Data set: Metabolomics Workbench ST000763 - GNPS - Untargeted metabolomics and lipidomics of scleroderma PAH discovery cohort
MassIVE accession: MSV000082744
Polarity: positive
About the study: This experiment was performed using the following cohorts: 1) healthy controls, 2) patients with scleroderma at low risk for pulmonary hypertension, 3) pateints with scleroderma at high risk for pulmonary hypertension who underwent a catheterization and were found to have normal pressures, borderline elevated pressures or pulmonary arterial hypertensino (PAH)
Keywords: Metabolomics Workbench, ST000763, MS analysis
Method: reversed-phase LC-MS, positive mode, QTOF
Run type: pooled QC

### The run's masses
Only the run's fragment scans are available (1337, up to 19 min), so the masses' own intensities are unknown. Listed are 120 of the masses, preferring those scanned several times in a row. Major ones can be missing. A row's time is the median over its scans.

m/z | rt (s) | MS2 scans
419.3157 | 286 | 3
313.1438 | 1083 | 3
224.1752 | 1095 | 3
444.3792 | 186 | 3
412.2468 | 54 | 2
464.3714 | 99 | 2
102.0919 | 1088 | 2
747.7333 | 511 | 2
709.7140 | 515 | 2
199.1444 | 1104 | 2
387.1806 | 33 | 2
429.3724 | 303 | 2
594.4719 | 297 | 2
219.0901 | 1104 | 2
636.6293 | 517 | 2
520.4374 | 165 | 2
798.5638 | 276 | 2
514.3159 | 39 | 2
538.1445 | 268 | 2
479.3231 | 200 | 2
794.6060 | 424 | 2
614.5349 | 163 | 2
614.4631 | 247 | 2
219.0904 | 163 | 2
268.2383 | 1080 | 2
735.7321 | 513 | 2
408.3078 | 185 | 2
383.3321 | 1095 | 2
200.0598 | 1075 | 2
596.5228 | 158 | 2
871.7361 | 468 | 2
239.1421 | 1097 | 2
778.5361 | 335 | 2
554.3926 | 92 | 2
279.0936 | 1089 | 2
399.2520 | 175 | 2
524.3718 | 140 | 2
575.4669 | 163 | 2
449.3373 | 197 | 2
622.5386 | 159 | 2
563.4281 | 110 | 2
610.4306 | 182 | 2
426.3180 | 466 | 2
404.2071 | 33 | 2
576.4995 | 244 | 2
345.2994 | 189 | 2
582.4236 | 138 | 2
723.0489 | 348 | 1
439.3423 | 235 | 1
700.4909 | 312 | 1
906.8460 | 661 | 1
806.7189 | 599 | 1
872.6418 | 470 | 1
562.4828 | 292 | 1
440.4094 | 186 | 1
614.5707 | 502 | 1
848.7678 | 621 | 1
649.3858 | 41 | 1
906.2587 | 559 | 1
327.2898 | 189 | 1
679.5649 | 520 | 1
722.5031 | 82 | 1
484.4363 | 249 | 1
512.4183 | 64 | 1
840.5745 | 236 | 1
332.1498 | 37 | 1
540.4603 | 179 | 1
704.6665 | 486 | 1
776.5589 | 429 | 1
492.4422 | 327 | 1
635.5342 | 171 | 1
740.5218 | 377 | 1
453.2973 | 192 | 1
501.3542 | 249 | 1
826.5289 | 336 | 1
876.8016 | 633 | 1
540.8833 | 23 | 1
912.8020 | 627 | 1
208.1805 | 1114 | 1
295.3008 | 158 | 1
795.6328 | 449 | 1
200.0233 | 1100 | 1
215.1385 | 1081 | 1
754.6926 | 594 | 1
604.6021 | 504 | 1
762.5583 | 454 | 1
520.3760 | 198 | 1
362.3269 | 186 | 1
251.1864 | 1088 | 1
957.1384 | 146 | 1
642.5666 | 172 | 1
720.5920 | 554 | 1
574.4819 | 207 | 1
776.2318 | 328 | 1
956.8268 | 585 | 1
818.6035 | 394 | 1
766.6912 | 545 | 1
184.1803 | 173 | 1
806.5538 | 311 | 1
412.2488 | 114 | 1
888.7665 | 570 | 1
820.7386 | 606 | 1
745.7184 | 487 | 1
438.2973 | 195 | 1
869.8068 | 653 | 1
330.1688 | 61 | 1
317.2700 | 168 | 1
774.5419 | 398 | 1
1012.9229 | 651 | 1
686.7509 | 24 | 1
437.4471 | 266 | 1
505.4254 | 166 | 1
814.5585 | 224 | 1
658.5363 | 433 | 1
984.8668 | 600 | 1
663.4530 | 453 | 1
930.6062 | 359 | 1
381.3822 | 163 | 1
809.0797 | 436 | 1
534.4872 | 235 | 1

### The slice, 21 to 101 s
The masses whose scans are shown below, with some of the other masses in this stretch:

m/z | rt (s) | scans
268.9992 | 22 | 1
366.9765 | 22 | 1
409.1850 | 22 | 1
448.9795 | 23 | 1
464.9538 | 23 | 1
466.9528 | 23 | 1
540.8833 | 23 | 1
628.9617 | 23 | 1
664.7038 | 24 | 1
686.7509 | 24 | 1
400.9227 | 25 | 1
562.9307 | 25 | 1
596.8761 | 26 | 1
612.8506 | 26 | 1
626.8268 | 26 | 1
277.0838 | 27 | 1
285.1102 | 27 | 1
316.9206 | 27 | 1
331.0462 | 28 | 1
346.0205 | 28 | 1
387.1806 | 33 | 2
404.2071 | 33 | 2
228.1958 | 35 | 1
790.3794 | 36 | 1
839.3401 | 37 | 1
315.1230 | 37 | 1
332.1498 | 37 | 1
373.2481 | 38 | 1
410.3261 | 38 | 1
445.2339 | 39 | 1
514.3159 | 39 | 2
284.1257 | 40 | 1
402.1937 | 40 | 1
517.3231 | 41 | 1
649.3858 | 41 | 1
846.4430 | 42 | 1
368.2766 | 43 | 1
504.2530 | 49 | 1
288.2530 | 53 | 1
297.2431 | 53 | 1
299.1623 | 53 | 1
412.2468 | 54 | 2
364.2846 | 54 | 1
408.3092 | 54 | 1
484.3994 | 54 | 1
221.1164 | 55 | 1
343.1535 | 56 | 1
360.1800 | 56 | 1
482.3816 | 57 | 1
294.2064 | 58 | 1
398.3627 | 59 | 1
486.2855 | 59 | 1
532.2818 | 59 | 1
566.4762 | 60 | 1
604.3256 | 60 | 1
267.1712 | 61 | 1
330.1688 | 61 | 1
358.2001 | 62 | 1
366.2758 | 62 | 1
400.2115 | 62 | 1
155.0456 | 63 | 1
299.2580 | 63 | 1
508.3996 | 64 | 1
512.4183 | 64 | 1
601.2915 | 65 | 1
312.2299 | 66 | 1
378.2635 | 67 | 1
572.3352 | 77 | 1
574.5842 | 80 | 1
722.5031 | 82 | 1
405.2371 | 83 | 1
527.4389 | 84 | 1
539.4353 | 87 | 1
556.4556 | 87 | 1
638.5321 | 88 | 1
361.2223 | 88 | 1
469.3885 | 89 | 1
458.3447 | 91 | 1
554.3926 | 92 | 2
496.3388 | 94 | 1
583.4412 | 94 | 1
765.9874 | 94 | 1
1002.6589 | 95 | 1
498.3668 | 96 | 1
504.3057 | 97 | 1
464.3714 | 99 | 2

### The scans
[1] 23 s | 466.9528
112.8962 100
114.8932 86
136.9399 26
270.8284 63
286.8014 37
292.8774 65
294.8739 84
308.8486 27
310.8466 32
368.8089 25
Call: Likely inorganic or metal-containing ion.

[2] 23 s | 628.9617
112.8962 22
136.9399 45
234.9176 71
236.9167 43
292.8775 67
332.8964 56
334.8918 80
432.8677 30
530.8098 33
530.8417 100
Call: Likely inorganic or metal-containing ion.

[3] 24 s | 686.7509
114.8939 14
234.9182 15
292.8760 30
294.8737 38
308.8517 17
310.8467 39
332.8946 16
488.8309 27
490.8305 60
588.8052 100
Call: Likely inorganic or metal-containing ion.

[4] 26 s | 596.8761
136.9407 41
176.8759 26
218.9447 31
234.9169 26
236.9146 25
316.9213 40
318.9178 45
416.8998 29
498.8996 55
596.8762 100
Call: Likely inorganic or metal-containing ion.

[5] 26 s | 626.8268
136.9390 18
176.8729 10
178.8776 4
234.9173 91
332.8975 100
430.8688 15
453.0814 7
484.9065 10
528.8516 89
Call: Likely inorganic or metal-containing ion.

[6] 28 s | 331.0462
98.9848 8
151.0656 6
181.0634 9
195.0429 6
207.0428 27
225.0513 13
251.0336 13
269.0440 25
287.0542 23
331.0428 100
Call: Probably not a sample metabolite as such: calcium adduct ion, CaC10H15N2O8+.

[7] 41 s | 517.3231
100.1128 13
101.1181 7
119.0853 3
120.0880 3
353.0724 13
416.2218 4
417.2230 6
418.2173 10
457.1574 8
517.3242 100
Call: Small ions: 119.0853 C9H11+, 100.1128 C6H14N+. Formula: undetermined. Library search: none.

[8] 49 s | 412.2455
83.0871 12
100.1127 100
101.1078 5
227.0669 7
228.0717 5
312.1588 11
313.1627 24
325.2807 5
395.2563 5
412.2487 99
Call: Small ions: 101.1078 C5H13N2+, 100.1127 C6H14N+. Formula: undetermined. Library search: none.

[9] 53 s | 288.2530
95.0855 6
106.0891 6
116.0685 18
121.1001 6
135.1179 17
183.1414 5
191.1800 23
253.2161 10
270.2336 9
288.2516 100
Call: Ion formula C16H34NO3+; adduct and structure open.

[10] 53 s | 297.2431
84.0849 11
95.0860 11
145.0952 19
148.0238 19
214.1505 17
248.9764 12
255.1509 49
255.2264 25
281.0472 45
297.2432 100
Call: Ion formula C18H33O3+; adduct and structure open. A better scan would help confirm this. Some main peaks are unassigned, so the spectrum may be mixed.

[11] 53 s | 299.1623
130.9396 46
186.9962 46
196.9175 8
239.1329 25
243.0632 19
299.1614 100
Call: Tentative composition C17H24NaO3+. Another ion of the same compound would help confirm this. Some main peaks are unassigned, so the spectrum may be mixed.

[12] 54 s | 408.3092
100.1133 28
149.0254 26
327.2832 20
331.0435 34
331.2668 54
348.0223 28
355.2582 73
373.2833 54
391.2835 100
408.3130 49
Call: Tentative composition C24H42NO4+.

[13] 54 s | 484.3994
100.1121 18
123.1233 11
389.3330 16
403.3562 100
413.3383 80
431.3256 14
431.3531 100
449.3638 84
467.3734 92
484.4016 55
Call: Tentative composition C28H54NO5+.
Peaks: 484.4016 C28H54NO5+ precursor; 467.3734 C28H51O5+ (loss of NH3); 449.3638 C28H49O4+ (loss of H2O + NH3); 431.3531 C28H47O3+ (loss of 2 H2O + NH3); 403.3562 C27H47O2+

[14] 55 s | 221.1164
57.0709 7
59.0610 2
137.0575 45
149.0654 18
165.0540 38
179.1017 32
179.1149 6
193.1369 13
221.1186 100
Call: Tentative composition C13H17O3+.

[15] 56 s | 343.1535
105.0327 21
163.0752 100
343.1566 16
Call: Tentatively Di(propylene glycol) dibenzoate, CC(COCC(C)OC(=O)c1ccccc1)OC(=O)c1ccccc1 (C20H22O5, [M+H]+).
Candidates for C20H22O5 [M+H]+, with the chance of each: Di(propylene glycol) dibenzoate, CC(COCC(C)OC(=O)c1ccccc1)OC(=O)c1ccccc1, p=0.69; 2-(2-benzoyloxypropoxy)propyl benzoate, CC(COC(=O)c1ccccc1)OCC(C)OC(=O)c1ccccc1, p=0.09; 3-(3-benzoyloxypropoxy)propyl benzoate, O=C(OCCCOCCCOC(=O)c1ccccc1)c1ccccc1, p=0.08; 2-(1-benzoyloxypropan-2-yloxy)propyl benzoate, CC(COC(=O)c1ccccc1)OC(C)COC(=O)c1ccccc1, p=0.08; other, p=0.06
Peaks: 343.1566 C20H23O5+ precursor; 163.0752 C10H11O2+; 105.0327 C7H5O+

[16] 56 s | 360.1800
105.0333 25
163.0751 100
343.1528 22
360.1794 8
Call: Appears at about the same time as scan 15, and together they fit one molecule, C20H22O5, as [M+H]+ there and [M+NH4]+ here. [M+NH4]+ of C20H22O5; a weak lead is Di(propylene glycol) dibenzoate, CC(COCC(C)OC(=O)c1ccccc1)OC(=O)c1ccccc1 or something close to it.
Candidates for C20H22O5 [M+NH4]+, with the chance of each: Di(propylene glycol) dibenzoate, CC(COCC(C)OC(=O)c1ccccc1)OC(=O)c1ccccc1, p=0.40; 3-(3-benzoyloxypropoxy)propyl benzoate, O=C(OCCCOCCCOC(=O)c1ccccc1)c1ccccc1, p=0.08; 2-(2-benzoyloxypropoxy)propyl benzoate, CC(COC(=O)c1ccccc1)OCC(C)OC(=O)c1ccccc1, p=0.04; 2-(1-benzoyloxypropan-2-yloxy)propyl benzoate, CC(COC(=O)c1ccccc1)OC(C)COC(=O)c1ccccc1, p=0.03; other, p=0.45
Peaks: 360.1794 C20H26NO5+ precursor; 343.1528 C20H23O5+ (loss of NH3); 163.0751 C10H11O2+; 105.0333 C7H5O+

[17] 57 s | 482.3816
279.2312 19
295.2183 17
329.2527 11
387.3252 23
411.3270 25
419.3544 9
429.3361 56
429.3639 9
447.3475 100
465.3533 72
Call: C28H52NO5+; most likely C28H48O5 as [M+NH4]+. No structure assigned.
Peaks: 447.3475 C28H47O4+ (loss of H2O + NH3); 429.3361 C28H45O3+ (loss of 2 H2O + NH3); 419.3544 C27H47O3+ (loss of CH5NO2); 411.3270 C28H43O2+; 387.3252 C26H43O2+; 279.2312 C18H31O2+

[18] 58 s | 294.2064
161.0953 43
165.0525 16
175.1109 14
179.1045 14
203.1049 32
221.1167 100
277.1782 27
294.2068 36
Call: Ion formula C17H28NO3+; adduct and structure open. Likely class: Benzene and substituted derivatives.
Peaks: 294.2068 C17H28NO3+ precursor; 277.1782 C17H25O3+ (loss of NH3); 221.1167 C13H17O3+ (loss of C4H11N); 175.1109 C12H15O+; 161.0953 C11H13O+

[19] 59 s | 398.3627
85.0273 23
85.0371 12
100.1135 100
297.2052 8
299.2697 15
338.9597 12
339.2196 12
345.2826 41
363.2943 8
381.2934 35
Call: Tentative composition C24H48NO3+. A better scan would help confirm this.

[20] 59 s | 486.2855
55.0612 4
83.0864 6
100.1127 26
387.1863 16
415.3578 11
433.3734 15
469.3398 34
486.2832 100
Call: Small ions: 100.1127 C6H14N+, 83.0864 C6H11+. Formula: undetermined. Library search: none.

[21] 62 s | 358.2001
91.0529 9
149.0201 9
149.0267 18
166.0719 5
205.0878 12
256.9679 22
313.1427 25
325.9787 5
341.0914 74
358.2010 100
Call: Tentative composition C21H28NO4+. This spectrum alone may not be enough to confirm it.

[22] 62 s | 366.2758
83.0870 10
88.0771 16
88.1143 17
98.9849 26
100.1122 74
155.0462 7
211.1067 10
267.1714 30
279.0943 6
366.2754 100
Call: Small ions: 100.1122 C6H14N+. Formula candidates: C18H41NO4P+ 0.25. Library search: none.

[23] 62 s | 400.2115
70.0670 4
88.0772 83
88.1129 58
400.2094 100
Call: Tentative composition C23H30NO5+. A better scan would help confirm this.

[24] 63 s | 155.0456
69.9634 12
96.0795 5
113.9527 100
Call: Likely inorganic or metal-containing ion. A better scan would help confirm this.

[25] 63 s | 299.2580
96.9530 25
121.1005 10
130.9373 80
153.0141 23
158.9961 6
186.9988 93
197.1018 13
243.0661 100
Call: Tentative composition C18H35O3+. A better scan would help confirm this. Some main peaks are unassigned, so the spectrum may be mixed.

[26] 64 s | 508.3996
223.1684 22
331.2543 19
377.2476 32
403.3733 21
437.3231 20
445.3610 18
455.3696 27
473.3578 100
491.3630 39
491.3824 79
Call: Ion formula C30H54NO5+; adduct and structure open. A better scan would help confirm this.

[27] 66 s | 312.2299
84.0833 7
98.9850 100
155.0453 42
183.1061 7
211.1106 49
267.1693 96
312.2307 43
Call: Tentative composition C14H35NO4P+. A better scan would help confirm this.
Peaks: 312.2307 C14H35NO4P+ precursor; 211.1106 C8H20O4P+; 98.9850 H4O4P+

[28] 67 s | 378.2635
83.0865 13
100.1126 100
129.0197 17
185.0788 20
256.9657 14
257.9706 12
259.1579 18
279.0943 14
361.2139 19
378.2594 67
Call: Small ions: 100.1126 C6H14N+, 83.0865 C6H11+. Formula: undetermined. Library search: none.

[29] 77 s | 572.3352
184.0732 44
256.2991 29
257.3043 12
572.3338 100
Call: Tentative composition C29H51NO8P+.
Peaks: 572.3338 C29H51NO8P+ precursor; 256.2991 C17H38N+; 184.0732 C5H15NO4P+

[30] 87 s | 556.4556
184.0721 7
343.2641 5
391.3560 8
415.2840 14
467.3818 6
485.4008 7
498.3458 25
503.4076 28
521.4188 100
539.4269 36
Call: Tentative composition C32H62NO6+.
Candidates for C32H58O6 [M+NH4]+, with the chance of each: 13,20-dioxodotriacontanedioic acid, O=C(O)CCCCCCCCCCCC(=O)CCCCCCC(=O)CCCCCCCCCCCC(=O)O, p=0.34; other, p=0.66
Peaks: 521.4188 C32H57O5+ (loss of H2O + NH3); 503.4076 C32H55O4+ (loss of 2 H2O + NH3); 485.4008 C32H53O3+; 391.3560 C26H47O2+

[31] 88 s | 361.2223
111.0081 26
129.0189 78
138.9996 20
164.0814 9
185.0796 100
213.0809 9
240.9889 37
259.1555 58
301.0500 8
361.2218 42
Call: Small ions: 129.0189 C5H5O4+, 111.0081 C5H3O3+. Formula: undetermined. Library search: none.

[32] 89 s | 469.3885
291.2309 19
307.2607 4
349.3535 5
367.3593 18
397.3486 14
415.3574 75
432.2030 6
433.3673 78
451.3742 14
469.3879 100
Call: C28H53O5+; most likely C28H52O5 as [M+H]+. No structure assigned.
Peaks: 469.3879 C28H53O5+ precursor; 433.3673 C28H49O3+ (loss of 2 H2O); 415.3574 C28H47O2+ (loss of 3 H2O); 397.3486 C28H45O+; 367.3593 C24H47O2+

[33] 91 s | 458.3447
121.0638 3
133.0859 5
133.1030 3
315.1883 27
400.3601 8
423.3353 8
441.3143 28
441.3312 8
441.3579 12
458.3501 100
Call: Ion formula C25H48NO6+; adduct and structure open. A better scan would help confirm this.

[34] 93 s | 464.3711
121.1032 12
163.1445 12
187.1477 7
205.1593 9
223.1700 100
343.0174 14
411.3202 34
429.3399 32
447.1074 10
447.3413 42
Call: Tentative composition C28H50NO4+. A better scan would help confirm this.

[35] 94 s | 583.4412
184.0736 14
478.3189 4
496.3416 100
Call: Tentative composition C30H63O10+. Another ion of the same compound would help confirm this. Some main peaks are unassigned, so the spectrum may be mixed.

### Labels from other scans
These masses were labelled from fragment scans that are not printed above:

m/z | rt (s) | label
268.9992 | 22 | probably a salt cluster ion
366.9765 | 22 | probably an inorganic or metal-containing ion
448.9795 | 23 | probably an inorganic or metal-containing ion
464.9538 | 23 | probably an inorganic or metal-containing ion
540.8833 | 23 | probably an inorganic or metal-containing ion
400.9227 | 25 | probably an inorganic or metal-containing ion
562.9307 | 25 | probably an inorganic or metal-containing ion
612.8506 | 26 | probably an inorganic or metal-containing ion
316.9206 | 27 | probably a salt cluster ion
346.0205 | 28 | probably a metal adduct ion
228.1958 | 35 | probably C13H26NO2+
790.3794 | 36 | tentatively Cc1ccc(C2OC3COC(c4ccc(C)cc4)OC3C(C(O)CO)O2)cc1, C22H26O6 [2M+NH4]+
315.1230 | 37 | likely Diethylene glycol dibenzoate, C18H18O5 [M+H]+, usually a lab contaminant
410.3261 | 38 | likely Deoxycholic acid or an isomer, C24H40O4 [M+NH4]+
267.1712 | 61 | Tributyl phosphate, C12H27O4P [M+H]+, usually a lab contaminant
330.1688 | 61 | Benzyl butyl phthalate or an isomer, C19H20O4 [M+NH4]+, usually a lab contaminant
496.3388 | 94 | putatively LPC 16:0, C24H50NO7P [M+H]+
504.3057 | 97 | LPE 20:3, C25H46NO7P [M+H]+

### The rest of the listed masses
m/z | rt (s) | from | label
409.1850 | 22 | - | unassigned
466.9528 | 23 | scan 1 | probably an inorganic or metal-containing ion
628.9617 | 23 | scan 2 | probably an inorganic or metal-containing ion
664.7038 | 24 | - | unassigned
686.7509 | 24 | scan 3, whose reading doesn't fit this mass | unassigned
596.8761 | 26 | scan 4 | probably an inorganic or metal-containing ion
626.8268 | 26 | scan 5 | probably an inorganic or metal-containing ion
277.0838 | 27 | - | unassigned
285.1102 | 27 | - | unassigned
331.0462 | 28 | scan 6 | probably a calcium adduct ion
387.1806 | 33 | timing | probably [M+H]+ of the molecule that gives 790.3794 (C22H26O6)
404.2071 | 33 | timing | probably [M+NH4]+ of the molecule that gives 790.3794 (C22H26O6)
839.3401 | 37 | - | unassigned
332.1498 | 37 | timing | probably [M+NH4]+ of the molecule that gives 315.1230 (likely Diethylene glycol dibenzoate), usually a lab contaminant
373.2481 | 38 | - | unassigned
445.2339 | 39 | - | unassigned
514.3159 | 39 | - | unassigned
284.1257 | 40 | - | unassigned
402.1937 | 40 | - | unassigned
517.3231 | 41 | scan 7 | unassigned
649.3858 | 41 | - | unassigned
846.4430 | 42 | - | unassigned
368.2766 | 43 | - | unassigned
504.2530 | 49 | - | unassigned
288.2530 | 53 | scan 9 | probably C16H34NO3+
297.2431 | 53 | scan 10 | probably C18H33O3+ (the spectrum may be mixed)
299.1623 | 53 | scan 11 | tentatively C17H24NaO3+ (the spectrum may be mixed)
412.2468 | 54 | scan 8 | unassigned
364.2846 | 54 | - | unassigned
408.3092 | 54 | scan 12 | tentatively C24H42NO4+
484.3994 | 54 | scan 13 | tentatively C28H54NO5+
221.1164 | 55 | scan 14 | tentatively C13H17O3+
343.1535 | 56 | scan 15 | tentatively Di(propylene glycol) dibenzoate, C20H22O5 [M+H]+, usually a lab contaminant
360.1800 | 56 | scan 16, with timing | probably [M+NH4]+ of the molecule that gives 343.1535 (tentatively Di(propylene glycol) dibenzoate), usually a lab contaminant
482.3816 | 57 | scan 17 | probably C28H48O5 [M+NH4]+
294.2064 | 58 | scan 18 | C17H28NO3+
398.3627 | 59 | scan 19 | tentatively C24H48NO3+
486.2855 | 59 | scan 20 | unassigned
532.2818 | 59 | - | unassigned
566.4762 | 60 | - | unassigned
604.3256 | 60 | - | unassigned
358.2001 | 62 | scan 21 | tentatively C21H28NO4+
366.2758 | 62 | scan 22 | unassigned
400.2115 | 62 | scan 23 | tentatively C23H30NO5+
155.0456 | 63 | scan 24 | probably an inorganic or metal-containing ion
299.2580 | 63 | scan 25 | tentatively C18H35O3+ (the spectrum may be mixed)
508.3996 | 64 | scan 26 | probably C30H54NO5+
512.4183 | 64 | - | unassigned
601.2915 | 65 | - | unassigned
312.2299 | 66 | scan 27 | tentatively C14H35NO4P+
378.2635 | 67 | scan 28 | unassigned
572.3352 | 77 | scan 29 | tentatively C29H51NO8P+
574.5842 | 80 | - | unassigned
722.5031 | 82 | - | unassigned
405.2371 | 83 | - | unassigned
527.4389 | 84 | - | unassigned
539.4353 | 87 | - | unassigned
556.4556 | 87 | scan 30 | tentatively C32H62NO6+
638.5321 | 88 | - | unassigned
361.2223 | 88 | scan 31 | unassigned
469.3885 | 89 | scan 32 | probably C28H52O5 [M+H]+
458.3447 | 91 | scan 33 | probably C25H48NO6+
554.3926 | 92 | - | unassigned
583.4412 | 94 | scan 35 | tentatively C30H63O10+ (the spectrum may be mixed)
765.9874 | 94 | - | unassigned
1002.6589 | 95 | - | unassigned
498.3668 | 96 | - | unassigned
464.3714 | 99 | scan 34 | tentatively C28H50NO4+

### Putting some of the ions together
- At 36 s, 3 masses probably come from one molecule, tentatively Cc1ccc(C2OC3COC(c4ccc(C)cc4)OC3C(C(O)CO)O2)cc1 (C22H26O6): 790.3794 [2M+NH4]+, 387.1806 [M+H]+ and 404.2071 [M+NH4]+.
- At 37 s, 2 masses probably come from one molecule, likely Diethylene glycol dibenzoate (C18H18O5), usually a lab contaminant: 315.1230 [M+H]+ and 332.1498 [M+NH4]+.
- At 56 s, 2 masses probably come from one molecule, tentatively Di(propylene glycol) dibenzoate (C20H22O5), usually a lab contaminant: 343.1535 [M+H]+ and 360.1800 [M+NH4]+.